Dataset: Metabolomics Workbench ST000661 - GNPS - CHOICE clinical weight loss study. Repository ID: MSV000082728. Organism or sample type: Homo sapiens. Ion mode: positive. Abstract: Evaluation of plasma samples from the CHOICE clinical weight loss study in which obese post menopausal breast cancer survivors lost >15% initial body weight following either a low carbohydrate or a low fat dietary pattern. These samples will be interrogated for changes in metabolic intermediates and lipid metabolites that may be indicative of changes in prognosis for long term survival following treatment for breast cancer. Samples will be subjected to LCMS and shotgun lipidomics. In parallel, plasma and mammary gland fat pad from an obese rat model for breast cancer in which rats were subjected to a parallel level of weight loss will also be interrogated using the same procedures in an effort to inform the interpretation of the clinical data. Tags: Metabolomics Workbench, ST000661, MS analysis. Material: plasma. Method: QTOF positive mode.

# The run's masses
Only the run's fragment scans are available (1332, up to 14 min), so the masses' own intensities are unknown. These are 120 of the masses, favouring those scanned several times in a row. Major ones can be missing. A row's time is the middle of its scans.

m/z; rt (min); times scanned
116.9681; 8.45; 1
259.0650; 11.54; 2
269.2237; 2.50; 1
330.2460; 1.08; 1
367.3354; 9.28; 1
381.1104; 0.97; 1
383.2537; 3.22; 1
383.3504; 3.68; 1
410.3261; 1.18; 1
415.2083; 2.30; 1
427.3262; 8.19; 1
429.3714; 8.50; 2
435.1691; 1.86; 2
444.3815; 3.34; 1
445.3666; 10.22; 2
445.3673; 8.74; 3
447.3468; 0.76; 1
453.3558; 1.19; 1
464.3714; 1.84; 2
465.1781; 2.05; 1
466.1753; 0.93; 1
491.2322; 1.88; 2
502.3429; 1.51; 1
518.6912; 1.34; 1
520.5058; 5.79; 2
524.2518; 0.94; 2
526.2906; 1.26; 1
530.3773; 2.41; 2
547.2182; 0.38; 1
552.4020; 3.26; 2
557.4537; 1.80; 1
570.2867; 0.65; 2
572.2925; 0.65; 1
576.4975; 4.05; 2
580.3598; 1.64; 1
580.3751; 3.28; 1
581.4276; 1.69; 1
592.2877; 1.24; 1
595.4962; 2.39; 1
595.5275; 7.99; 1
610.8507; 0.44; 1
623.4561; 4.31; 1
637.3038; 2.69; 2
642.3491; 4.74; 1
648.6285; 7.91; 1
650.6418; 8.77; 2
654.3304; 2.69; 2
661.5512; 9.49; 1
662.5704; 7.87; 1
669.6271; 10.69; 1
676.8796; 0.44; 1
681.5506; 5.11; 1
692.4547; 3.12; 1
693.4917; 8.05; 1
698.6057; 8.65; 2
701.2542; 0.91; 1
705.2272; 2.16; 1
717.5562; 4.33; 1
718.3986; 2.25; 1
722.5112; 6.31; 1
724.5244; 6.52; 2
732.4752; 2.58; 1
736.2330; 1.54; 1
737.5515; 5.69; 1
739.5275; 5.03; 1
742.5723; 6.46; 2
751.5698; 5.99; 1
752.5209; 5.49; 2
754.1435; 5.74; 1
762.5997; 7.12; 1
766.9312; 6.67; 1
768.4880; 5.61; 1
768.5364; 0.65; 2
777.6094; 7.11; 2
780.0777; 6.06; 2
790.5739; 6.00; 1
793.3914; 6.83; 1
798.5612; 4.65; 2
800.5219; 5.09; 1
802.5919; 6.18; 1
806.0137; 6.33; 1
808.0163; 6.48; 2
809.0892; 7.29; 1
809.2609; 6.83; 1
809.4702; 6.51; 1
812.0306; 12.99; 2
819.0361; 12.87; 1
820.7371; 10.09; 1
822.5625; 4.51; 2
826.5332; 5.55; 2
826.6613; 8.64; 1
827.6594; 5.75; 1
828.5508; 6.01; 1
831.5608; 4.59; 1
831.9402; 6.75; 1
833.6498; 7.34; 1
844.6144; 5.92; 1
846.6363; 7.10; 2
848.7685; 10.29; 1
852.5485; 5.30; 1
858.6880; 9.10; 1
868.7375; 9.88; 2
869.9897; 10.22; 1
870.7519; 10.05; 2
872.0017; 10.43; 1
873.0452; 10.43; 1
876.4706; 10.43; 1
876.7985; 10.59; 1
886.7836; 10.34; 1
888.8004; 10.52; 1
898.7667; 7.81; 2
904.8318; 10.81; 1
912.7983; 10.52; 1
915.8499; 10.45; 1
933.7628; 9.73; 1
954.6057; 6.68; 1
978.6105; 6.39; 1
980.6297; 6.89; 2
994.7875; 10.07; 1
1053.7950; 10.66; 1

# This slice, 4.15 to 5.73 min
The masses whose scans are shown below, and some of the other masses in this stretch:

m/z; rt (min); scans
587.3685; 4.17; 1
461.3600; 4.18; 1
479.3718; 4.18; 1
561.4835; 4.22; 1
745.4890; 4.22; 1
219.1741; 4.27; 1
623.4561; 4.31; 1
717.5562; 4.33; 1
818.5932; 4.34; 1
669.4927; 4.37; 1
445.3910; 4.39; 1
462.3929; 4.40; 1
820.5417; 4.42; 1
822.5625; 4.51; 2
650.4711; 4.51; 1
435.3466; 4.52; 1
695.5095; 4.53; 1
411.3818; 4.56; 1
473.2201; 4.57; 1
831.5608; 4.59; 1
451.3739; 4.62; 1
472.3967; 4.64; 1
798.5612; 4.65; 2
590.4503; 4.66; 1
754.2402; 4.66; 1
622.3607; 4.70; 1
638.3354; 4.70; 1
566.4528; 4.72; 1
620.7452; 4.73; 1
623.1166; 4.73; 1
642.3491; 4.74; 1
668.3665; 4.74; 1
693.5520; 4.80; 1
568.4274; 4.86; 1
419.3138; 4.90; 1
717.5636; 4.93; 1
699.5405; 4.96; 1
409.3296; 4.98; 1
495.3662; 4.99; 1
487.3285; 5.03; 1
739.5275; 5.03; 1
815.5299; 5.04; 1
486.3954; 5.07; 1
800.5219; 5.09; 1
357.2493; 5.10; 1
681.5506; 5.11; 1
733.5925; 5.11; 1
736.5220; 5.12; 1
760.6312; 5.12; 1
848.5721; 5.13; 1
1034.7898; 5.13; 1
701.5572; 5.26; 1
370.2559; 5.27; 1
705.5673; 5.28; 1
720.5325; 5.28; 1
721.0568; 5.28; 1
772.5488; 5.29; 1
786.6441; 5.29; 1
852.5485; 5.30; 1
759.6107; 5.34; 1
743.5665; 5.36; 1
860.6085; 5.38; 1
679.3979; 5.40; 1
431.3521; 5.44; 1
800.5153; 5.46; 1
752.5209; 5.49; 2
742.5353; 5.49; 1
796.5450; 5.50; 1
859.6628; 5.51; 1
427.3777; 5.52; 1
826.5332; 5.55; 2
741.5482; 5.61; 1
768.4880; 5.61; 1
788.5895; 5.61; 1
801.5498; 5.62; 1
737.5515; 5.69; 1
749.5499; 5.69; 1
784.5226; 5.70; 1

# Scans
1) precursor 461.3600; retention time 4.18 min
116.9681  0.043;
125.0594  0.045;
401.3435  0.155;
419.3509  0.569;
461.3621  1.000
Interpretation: Composition C29H49O4+; not identified further. This scan alone may not settle the call.
Fragment ions:
- 125.0594: C7H9O2+
- 401.3435: C27H45O2+ (loss of C2H4O2)
- 419.3509: C27H47O3+ (loss of C2H2O)
- 461.3621: C29H49O4+ precursor

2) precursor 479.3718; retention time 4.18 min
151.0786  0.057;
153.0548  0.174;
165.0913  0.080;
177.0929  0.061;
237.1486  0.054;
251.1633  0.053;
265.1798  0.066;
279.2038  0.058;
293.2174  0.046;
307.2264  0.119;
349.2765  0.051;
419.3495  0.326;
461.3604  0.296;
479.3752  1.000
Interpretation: Best ion formula, uncertain: C29H51O5+. Another ion of the same compound would help confirm this.

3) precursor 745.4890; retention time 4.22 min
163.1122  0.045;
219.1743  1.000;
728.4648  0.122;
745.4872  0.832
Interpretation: Tentatively CC(C)(C)c1cc(Cn2c(=O)n(Cc3cc(C(C)(C)C)c(O)c(C(C)(C)C)c3)c(=O)n(Cc3cc(C(C)(C)C)c(O)c(C(C)(C)C)c3)c2=O)ccc1O (C44H61N3O6, [M+NH4]+). Class: Benzene and substituted derivatives.
Fragment ions:
- 163.1122: C11H15O+
- 219.1743: C15H23O+
- 728.4648: C44H62N3O6+ (loss of NH3)
- 745.4872: C44H65N4O6+ precursor
Candidates for C44H61N3O6 [M+NH4]+, with the chance of each:
- CC(C)(C)c1cc(Cn2c(=O)n(Cc3cc(C(C)(C)C)c(O)c(C(C)(C)C)c3)c(=O)n(Cc3cc(C(C)(C)C)c(O)c(C(C)(C)C)c3)c2=O)ccc1O (0.67)
- none of these (0.33)

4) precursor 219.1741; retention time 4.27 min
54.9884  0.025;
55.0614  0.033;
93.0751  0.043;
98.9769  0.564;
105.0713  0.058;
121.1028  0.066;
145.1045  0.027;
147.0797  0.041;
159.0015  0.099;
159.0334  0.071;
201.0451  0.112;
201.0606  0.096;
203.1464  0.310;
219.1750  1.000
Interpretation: Composition C15H23O+; not identified further. This scan alone may not settle the call.

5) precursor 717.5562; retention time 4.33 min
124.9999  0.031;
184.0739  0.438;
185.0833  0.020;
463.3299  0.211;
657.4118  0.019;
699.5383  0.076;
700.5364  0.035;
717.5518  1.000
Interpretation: C39H78N2O7P+; most likely C39H77N2O7P as [M+H]+. No structure assigned. This scan alone may not settle the call.
Fragment ions:
- 124.9999: C2H6O4P+
- 184.0739: C5H15NO4P+
- 463.3299: C23H48N2O5P+
- 717.5518: C39H78N2O7P+ precursor

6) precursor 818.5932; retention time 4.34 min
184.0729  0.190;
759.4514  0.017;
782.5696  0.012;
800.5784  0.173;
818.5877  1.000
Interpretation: Best ion formula, uncertain: C44H85NO10P+. Class: Glycerophospholipids. This scan alone may not settle the call.
Fragment ions:
- 184.0729: C5H15NO4P+
- 782.5696: C44H81NO8P+ (loss of 2 H2O)
- 800.5784: C44H83NO9P+ (loss of H2O)
- 818.5877: C44H85NO10P+ precursor

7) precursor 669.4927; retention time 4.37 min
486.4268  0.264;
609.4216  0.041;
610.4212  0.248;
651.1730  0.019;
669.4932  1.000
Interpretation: A weak lead: SM 30:1;O2, C35H71N2O6P, [M+Na]+.
Fragment ions:
- 486.4268: C30H57NNaO2+ (loss of C5H14NO4P)
- 610.4212: C32H62NNaO6P+ (loss of C3H9N)
- 669.4932: C35H71N2NaO6P+ precursor

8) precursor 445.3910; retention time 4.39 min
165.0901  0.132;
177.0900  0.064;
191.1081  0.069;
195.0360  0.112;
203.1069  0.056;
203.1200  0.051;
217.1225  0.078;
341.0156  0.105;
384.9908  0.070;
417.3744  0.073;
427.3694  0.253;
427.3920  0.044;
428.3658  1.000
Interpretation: Tentative formulas, best first: C27H49N4O+ 0.29. Neutral losses: NH3 to 428.3658.

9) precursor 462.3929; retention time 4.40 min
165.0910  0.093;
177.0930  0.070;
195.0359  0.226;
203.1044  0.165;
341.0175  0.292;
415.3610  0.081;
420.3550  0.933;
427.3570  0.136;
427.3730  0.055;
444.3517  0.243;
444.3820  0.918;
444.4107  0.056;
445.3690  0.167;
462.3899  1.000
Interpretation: Neutral losses: NH3 to 445.3690, H2O + NH3 to 427.3570.

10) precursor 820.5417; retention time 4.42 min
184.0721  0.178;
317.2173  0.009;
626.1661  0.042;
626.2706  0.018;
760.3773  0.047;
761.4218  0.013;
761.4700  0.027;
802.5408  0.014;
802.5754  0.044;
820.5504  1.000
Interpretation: Best ion formula, uncertain: C46H79NO9P+. This scan alone may not settle the call.

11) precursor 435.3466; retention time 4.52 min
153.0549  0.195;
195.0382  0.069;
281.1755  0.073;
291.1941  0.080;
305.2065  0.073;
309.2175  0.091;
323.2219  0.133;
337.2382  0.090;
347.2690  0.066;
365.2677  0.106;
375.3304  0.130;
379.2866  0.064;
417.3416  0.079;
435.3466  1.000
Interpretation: Composition C27H47O4+; not identified further.

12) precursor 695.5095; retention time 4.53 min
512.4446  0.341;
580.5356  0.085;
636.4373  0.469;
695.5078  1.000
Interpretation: C37H73N2NaO6P+; most likely C37H73N2O6P as [M+Na]+. No structure assigned. Class: Sphingolipids.
Fragment ions:
- 636.4373: C34H64NNaO6P+ (loss of C3H9N)
- 695.5078: C37H73N2NaO6P+ precursor

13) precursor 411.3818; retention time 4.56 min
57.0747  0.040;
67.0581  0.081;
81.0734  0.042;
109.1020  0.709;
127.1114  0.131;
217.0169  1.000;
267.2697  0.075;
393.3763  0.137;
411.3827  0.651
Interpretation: Best ion formula, uncertain: C26H51O3+.

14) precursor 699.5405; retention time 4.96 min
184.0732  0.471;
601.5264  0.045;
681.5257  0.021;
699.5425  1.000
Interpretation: SM 34:3;O2, C39H75N2O6P, [M+H]+; sphingomyelin by its class-specific fragments.
Fragment ions:
- 184.0732: C5H15NO4P+
- 699.5425: C39H76N2O6P+ precursor

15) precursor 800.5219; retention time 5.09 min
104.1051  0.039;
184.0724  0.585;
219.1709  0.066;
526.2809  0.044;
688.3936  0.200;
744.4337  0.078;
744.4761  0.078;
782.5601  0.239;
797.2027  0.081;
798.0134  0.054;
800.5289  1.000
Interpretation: Fragments are those of a phosphatidylcholine. Mass fits PC 38:9, C46H74NO8P, as [M+H]+. Sum composition; the individual chains are not resolved.

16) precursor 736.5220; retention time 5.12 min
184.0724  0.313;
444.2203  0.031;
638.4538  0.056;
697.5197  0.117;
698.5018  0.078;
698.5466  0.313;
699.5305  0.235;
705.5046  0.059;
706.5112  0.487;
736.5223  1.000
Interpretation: ether phosphatidylcholine; PC O-34:6; C42H74NO7P; [M+H]+.
Fragment ions:
- 638.4538: C36H65NO6P+ (loss of C6H10O)
- 697.5197: C40H74O7P+ (loss of C2HN)
- 736.5223: C42H75NO7P+ precursor

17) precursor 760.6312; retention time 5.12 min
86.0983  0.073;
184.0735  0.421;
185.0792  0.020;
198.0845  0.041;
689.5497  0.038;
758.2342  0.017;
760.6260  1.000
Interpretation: Composition C42H87N3O6P+; not identified further.
Fragment ions:
- 184.0735: C5H15NO4P+
- 760.6260: C42H87N3O6P+ precursor

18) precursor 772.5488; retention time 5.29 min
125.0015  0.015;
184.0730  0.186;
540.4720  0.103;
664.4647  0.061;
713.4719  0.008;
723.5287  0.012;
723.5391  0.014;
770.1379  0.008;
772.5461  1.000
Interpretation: A weak lead: PC 34:3;O, C42H78NO9P, [M+H]+.
Fragment ions:
- 184.0730: C5H15NO4P+
- 540.4720: C40H60+•
- 772.5461: C42H79NO9P+ precursor

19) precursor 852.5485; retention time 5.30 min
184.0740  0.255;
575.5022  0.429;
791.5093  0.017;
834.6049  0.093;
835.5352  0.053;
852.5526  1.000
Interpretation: Fragments are those of a phosphatidylcholine. Mass fits PC 42:11, C50H78NO8P, as [M+H]+. Only the total of carbons and double bonds is known.
Fragment ions:
- 184.0740: C5H15NO4P+
- 575.5022: C37H67O4+
- 852.5526: C50H79NO8P+ precursor

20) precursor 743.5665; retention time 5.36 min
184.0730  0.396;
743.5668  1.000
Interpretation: Best ion formula, uncertain: C41H80N2O7P+. Another ion of the same compound would help confirm this.
Fragment ions:
- 184.0730: C5H15NO4P+
- 743.5668: C41H80N2O7P+ precursor

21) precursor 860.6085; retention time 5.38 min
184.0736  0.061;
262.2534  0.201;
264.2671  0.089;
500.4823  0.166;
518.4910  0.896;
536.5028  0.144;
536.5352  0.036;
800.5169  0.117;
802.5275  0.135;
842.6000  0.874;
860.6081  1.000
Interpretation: Neutral losses: H2O to 842.6000, C12H20O10 to 536.5028.

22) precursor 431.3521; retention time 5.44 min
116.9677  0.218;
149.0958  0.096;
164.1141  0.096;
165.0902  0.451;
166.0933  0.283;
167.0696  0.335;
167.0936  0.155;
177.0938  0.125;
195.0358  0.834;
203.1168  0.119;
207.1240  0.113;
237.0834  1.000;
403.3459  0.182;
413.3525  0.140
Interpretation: Best ion formula, uncertain: C28H47O3+. This scan alone may not settle the call.

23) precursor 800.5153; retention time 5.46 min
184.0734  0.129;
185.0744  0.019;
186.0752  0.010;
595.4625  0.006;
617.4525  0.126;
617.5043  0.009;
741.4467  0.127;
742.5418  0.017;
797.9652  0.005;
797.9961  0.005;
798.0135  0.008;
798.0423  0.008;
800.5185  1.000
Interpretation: Best ion formula, uncertain: C44H76NNaO8P+. Class: Glycerophospholipids.
Fragment ions:
- 741.4467: C41H67NaO8P+ (loss of C3H9N)
- 800.5185: C44H76NNaO8P+ precursor

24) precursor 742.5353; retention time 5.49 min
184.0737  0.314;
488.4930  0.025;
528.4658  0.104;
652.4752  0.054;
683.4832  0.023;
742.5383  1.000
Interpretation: Best ion formula, uncertain: C41H77NO8P+.
Fragment ions:
- 184.0737: C5H15NO4P+
- 528.4658: C31H62NO5+
- 742.5383: C41H77NO8P+ precursor

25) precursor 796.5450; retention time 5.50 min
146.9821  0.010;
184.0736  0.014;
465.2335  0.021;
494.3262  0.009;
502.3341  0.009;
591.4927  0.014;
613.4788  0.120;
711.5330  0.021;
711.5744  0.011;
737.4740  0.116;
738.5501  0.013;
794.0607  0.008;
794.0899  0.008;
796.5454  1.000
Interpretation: [M+Na]+ of PC 34:2;O, C42H80NO9P.
Fragment ions:
- 146.9821: C2H5NaO4P+
- 494.3262: C24H49NO7P+
- 591.4927: C37H68O3P+
- 737.4740: C39H71NaO9P+ (loss of C3H9N)
- 796.5454: C42H80NNaO9P+ precursor

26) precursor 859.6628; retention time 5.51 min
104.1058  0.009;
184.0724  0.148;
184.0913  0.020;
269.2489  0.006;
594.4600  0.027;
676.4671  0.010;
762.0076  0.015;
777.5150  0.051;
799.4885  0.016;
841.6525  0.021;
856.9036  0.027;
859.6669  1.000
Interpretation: Best ion formula, uncertain: C51H92N2O6P+. This scan alone may not settle the call.

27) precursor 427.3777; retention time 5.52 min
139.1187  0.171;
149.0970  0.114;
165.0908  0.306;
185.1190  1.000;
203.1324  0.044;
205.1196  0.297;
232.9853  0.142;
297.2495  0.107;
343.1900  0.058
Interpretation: Composition C26H51O4+; not identified further. This scan alone may not settle the call.

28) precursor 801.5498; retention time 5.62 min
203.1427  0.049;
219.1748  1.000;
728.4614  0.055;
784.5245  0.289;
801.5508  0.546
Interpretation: Tentatively Irganox 3114, CC(C)(C)c1cc(Cn2c(=O)n(Cc3cc(C(C)(C)C)c(O)c(C(C)(C)C)c3)c(=O)n(Cc3cc(C(C)(C)C)c(O)c(C(C)(C)C)c3)c2=O)cc(C(C)(C)C)c1O (C48H69N3O6, [M+NH4]+). Class: Benzene and substituted derivatives.
Fragment ions:
- 203.1427: C14H19O+
- 219.1748: C15H23O+
- 728.4614: C44H62N3O6+ (loss of C4H11N)
- 784.5245: C48H70N3O6+ (loss of NH3)
- 801.5508: C48H73N4O6+ precursor
Candidates for C48H69N3O6 [M+NH4]+, with the chance of each:
- Irganox 3114, CC(C)(C)c1cc(Cn2c(=O)n(Cc3cc(C(C)(C)C)c(O)c(C(C)(C)C)c3)c(=O)n(Cc3cc(C(C)(C)C)c(O)c(C(C)(C)C)c3)c2=O)cc(C(C)(C)C)c1O (0.66)
- none of these (0.34)

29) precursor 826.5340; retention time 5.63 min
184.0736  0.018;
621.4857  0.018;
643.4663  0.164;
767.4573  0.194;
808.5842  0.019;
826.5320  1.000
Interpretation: Composition C46H78NNaO8P+; not identified further.

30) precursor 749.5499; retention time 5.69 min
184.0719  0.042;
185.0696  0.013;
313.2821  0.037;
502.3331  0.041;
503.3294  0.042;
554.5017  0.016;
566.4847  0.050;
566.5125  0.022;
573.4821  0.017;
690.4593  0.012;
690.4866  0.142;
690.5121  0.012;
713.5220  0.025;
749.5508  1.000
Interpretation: A weak lead: PS O-34:1, C40H78NO9P, [M+H]+. The selected precursor is its M+1 isotope peak.

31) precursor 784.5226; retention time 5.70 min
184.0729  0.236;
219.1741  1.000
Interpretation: Appears at about the same time as scan 28, and the two masses fit one molecule, C48H69N3O6, as [M+NH4]+ there and [M+H]+ here. Tentatively Irganox 3114, CC(C)(C)c1cc(Cn2c(=O)n(Cc3cc(C(C)(C)C)c(O)c(C(C)(C)C)c3)c(=O)n(Cc3cc(C(C)(C)C)c(O)c(C(C)(C)C)c3)c2=O)cc(C(C)(C)C)c1O (C48H69N3O6, [M+H]+). Class: Benzene and substituted derivatives.
Fragment ions:
- 219.1741: C15H23O+
Candidates for C48H69N3O6 [M+H]+, with the chance of each:
- Irganox 3114, CC(C)(C)c1cc(Cn2c(=O)n(Cc3cc(C(C)(C)C)c(O)c(C(C)(C)C)c3)c(=O)n(Cc3cc(C(C)(C)C)c(O)c(C(C)(C)C)c3)c2=O)cc(C(C)(C)C)c1O (0.60)
- CC(C)(C)c1cc(Cn2c(=O)n(Cc3cc(C(C)(C)C)c(O)c(C(C)(C)C)c3)c(=O)n(Cc3ccc(C(C)(C)C)c(O)c3C(C)(C)C)c2=O)cc(C(C)(C)C)c1O (0.03)
- none of these (0.37)

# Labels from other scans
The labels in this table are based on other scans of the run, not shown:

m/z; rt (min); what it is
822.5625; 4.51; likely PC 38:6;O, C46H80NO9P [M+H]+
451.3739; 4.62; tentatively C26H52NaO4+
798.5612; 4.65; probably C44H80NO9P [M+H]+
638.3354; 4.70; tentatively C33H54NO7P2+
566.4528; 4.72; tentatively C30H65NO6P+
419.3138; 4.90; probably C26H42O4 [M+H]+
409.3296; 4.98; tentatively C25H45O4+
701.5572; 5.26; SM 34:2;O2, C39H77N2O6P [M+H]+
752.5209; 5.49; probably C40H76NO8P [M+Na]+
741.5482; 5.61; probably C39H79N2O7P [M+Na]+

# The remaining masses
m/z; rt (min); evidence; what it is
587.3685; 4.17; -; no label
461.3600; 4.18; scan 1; probably C29H49O4+
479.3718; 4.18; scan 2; tentatively C29H51O5+
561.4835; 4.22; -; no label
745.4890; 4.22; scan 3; tentatively CC(C)(C)c1cc(Cn2c(=O)n(Cc3cc(C(C)(C)C)c(O)c(C(C)(C)C)c3)c(=O)n(Cc3cc(C(C)(C)C)c(O)c(C(C)(C)C)c3)c2=O)ccc1O, C44H61N3O6 [M+NH4]+, usually a lab contaminant
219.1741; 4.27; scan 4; probably C15H23O+
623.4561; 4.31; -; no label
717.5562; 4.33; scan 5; probably C39H77N2O7P [M+H]+
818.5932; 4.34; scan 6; tentatively C44H85NO10P+
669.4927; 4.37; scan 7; tentatively SM 30:1;O2, C35H71N2O6P [M+Na]+
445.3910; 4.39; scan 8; no label
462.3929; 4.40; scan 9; no label
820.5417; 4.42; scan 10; tentatively C46H79NO9P+
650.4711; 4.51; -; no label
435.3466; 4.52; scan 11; probably C27H47O4+
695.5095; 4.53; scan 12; probably C37H73N2O6P [M+Na]+
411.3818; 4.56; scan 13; tentatively C26H51O3+
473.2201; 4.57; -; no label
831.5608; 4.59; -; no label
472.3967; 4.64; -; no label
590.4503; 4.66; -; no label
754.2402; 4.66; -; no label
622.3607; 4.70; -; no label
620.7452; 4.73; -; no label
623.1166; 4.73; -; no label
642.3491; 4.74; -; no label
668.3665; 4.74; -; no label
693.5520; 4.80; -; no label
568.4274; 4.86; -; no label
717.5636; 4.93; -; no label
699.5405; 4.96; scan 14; SM 34:3;O2, C39H75N2O6P [M+H]+
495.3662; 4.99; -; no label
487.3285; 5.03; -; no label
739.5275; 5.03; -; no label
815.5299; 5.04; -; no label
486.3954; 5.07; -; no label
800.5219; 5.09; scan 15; PC 38:9, C46H74NO8P [M+H]+
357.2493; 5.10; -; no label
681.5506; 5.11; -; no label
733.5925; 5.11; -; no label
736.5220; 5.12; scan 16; PC O-34:6, C42H74NO7P [M+H]+
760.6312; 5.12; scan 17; C42H87N3O6P+
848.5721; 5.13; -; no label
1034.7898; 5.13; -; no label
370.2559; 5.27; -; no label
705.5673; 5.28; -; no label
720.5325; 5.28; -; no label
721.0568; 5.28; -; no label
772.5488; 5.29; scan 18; tentatively PC 34:3;O, C42H78NO9P [M+H]+
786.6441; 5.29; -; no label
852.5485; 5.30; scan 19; PC 42:11, C50H78NO8P [M+H]+
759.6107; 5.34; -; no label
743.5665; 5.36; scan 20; tentatively C41H80N2O7P+
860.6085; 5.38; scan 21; no label
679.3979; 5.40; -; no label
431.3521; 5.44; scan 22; tentatively C28H47O3+
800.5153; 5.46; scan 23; tentatively C44H76NNaO8P+
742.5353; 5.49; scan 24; tentatively C41H77NO8P+
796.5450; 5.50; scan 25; PC 34:2;O, C42H80NO9P [M+Na]+
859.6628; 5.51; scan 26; tentatively C51H92N2O6P+
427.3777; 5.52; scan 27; probably C26H51O4+
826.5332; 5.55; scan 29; probably C46H78NNaO8P+
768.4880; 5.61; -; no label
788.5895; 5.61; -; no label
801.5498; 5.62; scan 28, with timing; probably [M+NH4]+ of the molecule that gives 784.5226 (tentatively Irganox 3114), usually a lab contaminant
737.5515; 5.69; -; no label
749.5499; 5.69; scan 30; perhaps an isotope peak of C40H79NO9P+
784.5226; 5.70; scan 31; tentatively Irganox 3114, C48H69N3O6 [M+H]+, usually a lab contaminant

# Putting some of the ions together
- At 5.70 min, 2 masses probably come from one molecule, tentatively Irganox 3114 (C48H69N3O6), usually a lab contaminant: 784.5226 [M+H]+ and 801.5498 [M+NH4]+.